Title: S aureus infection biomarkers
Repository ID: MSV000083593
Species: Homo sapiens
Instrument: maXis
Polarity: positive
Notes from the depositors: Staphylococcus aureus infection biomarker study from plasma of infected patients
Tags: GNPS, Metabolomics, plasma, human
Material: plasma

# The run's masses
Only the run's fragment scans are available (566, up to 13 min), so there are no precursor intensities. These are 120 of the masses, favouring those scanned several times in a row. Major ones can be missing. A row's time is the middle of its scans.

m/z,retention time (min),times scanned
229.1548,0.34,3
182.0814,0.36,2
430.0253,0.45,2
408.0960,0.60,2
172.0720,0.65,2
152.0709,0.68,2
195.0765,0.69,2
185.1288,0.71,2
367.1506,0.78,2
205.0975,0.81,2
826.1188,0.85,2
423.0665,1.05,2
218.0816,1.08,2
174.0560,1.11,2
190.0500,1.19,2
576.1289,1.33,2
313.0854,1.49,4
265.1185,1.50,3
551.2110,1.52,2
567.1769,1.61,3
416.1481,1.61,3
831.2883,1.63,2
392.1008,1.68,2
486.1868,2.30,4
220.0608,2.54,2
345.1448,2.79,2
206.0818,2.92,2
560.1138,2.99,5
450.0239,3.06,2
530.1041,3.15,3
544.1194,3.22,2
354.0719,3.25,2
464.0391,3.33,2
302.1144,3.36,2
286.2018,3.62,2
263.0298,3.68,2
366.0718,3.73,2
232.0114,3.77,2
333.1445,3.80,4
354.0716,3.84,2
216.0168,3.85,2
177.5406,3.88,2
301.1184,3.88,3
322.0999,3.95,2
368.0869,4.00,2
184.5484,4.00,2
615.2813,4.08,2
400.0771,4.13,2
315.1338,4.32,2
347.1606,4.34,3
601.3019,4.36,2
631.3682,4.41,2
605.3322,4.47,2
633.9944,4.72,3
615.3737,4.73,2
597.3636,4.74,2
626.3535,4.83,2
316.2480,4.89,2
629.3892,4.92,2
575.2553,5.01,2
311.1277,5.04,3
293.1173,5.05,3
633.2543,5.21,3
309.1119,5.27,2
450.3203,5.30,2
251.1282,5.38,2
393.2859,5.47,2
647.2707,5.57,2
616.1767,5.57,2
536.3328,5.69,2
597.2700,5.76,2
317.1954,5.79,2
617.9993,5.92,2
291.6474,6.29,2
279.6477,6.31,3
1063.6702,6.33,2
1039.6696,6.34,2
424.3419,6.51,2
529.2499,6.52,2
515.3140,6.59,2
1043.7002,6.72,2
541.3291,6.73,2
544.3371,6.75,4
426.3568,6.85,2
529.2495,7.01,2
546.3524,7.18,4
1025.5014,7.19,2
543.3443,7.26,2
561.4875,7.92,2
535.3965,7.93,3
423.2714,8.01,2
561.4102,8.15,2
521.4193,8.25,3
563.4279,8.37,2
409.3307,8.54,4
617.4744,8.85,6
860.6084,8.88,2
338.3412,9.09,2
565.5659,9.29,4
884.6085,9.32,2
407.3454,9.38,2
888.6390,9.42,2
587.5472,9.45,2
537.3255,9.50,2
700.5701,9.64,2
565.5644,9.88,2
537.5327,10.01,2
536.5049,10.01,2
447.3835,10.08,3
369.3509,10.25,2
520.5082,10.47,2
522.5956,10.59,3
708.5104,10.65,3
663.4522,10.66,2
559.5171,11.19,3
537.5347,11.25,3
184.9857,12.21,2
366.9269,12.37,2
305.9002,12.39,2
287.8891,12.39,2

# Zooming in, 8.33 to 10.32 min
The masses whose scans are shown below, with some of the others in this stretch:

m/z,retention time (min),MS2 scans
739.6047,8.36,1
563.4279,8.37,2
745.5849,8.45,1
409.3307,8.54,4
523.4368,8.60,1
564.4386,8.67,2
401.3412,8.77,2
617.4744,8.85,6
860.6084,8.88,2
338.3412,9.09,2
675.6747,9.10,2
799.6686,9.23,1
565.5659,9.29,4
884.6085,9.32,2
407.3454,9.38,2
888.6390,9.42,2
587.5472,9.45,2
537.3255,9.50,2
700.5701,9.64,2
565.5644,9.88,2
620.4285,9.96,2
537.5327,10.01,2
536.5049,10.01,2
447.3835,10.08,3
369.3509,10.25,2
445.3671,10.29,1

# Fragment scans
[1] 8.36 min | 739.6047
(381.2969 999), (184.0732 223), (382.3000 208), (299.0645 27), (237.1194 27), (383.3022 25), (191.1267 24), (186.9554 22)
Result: Likely the lipid MG 18:0 (C21H42O4, [2M+Na]+). Another ion of the same compound would help confirm this. Confidence 0.82.
Annotated peaks:
  381.2969 = C21H42NaO4+

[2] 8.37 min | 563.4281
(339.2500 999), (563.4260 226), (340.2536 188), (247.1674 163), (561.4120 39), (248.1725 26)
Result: Tentative composition C32H60NaO6+. Confidence 0.59.
Annotated peaks:
  563.4260 = precursor
  339.2500 = C18H36NaO4+
  247.1674 = C14H24NaO2+

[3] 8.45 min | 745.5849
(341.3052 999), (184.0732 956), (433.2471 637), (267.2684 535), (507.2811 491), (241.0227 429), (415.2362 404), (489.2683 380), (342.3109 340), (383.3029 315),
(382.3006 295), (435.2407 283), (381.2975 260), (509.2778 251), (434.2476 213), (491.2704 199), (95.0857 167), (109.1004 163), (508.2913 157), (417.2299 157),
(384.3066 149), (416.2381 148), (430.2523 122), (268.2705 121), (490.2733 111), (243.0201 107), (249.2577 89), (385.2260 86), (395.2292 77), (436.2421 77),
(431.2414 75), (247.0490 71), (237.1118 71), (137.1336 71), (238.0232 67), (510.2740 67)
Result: C41H82N2O7P+; most likely C41H81N2O7P as [M+H]+. No structure assigned. This scan alone may not settle the call. Confidence 0.72.
Annotated peaks:
  433.2471 = C20H38N2O6P+
  417.2299 = C20H36NO6P+•
  395.2292 = C17H36N2O6P+
  383.3029 = C18H44N2O4P+
  341.3052 = C21H41O3+
  267.2684 = C18H35O+
  249.2577 = C18H33+
  247.0490 = C8H12N2O5P+
  241.0227 = C5H10N2O7P+
  237.1118 = C13H17O4+
  184.0732 = C5H15NO4P+
  137.1336 = C10H17+
  109.1004 = C8H13+
  95.0857 = C7H11+

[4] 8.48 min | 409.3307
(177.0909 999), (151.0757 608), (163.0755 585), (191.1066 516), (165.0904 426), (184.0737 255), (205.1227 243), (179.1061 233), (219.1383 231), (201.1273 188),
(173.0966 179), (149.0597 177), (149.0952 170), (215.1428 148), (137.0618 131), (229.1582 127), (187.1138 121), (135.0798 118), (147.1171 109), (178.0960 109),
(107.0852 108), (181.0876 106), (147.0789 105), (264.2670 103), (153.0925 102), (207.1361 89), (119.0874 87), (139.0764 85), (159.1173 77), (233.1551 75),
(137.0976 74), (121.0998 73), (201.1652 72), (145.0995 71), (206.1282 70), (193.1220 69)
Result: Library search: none. Candidate ion formulas, none certain: C25H45O4+ 0.80. Top candidate: [M+H]+ of C25H44O4. Assuming C25H45O4+: fragments: 219.1383 C14H19O2+, 215.1428 C15H19O+, 205.1227 C13H17O2+, 201.1652 C15H21+, 201.1273 C14H17O+, 193.1220 C12H17O2+, 191.1066 C12H15O2+, 179.1061 C11H15O2+, 177.0909 C11H13O2+, 173.0966 C12H13O+, 165.0904 C10H13O2+, 163.0755 C10H11O2+, 159.1173 C12H15+, 151.0757 C9H11O2+, 149.0597 C9H9O2+, 147.1171 C11H15+, 139.0764 C8H11O2+, 135.0798 C9H11O+, 107.0852 C8H11+.

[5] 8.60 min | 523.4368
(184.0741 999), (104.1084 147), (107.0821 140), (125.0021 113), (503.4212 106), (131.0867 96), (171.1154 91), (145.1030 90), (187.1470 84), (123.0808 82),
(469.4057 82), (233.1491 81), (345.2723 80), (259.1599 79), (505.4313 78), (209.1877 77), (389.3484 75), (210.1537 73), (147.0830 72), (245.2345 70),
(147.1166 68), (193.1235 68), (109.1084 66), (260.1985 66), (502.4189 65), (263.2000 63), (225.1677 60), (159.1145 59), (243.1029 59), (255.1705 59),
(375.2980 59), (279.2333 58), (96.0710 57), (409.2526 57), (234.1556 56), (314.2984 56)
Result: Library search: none. No confident formula. Low-mass fragments fit 147.1166 C11H15+, 131.0867 C10H11+, 123.0808 C8H11O+.

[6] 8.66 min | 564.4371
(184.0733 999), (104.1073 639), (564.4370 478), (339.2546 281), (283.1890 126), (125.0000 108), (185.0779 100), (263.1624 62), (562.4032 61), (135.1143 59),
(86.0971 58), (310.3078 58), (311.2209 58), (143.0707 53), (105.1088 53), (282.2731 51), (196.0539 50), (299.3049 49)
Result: Tentatively the lipid LPC O-22:1 (C30H62NO6P, [M+H]+). Confidence 0.90.
Annotated peaks:
  564.4370 = precursor
  184.0733 = C5H15NO4P+
  143.0707 = C7H11O3+
  125.0000 = C2H6O4P+
  104.1073 = C5H14NO+
  86.0971 = C5H12N+

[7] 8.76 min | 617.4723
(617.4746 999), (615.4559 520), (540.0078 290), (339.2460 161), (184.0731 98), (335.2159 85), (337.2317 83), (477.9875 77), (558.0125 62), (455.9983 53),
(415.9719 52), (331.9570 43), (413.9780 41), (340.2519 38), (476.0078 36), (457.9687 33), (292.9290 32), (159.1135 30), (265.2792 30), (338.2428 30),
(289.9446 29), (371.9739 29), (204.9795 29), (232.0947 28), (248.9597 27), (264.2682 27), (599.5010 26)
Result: Tentative composition C36H66NaO6+. This scan alone may not settle the call.

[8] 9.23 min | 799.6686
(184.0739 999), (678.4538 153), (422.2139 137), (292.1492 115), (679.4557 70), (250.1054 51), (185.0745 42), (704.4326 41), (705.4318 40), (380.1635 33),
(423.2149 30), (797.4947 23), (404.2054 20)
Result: SM 41:2;O2, C46H91N2O6P, [M+H]+; sphingomyelin by its class-specific fragments.
Annotated peaks:
  184.0739 = C5H15NO4P+

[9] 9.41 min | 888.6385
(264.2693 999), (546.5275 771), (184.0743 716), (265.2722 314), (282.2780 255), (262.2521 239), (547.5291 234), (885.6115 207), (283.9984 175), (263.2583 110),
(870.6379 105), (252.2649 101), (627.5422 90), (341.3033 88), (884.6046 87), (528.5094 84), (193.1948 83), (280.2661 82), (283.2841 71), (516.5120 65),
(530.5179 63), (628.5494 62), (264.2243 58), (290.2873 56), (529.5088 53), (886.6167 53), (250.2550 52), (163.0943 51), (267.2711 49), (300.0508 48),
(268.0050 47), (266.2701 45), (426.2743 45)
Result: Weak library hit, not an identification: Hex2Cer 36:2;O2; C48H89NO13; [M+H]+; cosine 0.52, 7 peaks. No confident formula.

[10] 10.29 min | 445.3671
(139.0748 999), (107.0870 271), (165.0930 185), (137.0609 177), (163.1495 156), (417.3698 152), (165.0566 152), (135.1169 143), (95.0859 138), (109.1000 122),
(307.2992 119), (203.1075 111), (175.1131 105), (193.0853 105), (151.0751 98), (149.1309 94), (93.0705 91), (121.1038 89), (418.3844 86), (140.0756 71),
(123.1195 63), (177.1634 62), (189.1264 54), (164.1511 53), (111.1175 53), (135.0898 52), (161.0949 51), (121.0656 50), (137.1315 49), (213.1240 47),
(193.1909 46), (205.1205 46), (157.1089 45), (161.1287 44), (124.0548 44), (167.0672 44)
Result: Composition C29H49O3+; not identified further. Confidence 0.98.
Chance of each structure for C29H48O3 [M+H]+:
  Cc1c(C)c2c(c(C=O)c1O)CCC(C)(CCCC(C)CCCC(C)CCCC(C)C)O2 0.08
  CC(=CCC1=C(C)C(=O)C2(C)OC2(C)C1=O)CCCC(C)CCCC(C)CCCC(C)C 0.04
  not listed 0.88
Annotated peaks:
  307.2992 = C21H39O+
  203.1075 = C13H15O2+
  193.0853 = C11H13O3+
  177.1634 = C13H21+
  175.1131 = C12H15O+
  151.0751 = C9H11O2+
  139.0748 = C8H11O2+
  137.0609 = C8H9O2+
  135.1169 = C10H15+
  121.0656 = C8H9O+
  111.1175 = C8H15+
  95.0859 = C7H11+
  93.0705 = C7H9+

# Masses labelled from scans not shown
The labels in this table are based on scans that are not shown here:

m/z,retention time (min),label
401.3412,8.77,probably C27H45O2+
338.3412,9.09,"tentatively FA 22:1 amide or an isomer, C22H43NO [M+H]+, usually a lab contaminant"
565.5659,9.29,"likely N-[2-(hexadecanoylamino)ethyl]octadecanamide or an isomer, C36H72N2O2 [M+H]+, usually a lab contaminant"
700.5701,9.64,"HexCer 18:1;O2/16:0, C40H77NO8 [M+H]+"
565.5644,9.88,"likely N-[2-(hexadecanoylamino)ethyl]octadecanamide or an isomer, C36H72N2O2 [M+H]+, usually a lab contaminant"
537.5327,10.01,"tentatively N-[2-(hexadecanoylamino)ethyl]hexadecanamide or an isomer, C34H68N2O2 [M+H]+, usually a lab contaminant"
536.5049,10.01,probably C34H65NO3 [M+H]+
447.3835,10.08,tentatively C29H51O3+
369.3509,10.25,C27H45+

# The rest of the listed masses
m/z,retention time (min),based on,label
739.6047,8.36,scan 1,"likely MG 18:0, C21H42O4 [2M+Na]+"
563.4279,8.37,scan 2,tentatively C32H60NaO6+
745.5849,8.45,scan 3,probably C41H81N2O7P [M+H]+
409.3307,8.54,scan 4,unassigned
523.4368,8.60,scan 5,unassigned
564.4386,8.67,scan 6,"tentatively LPC O-22:1, C30H62NO6P [M+H]+"
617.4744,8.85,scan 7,tentatively C36H66NaO6+
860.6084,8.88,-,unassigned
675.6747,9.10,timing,"probably [2M+H]+ of the molecule that gives 338.3412 (tentatively FA 22:1 amide or an isomer), usually a lab contaminant"
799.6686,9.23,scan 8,"SM 41:2;O2, C46H91N2O6P [M+H]+"
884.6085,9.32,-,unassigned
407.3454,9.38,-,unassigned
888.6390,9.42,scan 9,unassigned
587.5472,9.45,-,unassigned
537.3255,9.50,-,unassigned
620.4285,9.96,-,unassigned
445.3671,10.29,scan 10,C29H49O3+

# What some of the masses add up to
- At 9.09 min, 2 masses probably come from one molecule, tentatively FA 22:1 amide or an isomer (C22H43NO), usually a lab contaminant: 338.3412 [M+H]+ and 675.6747 [2M+H]+.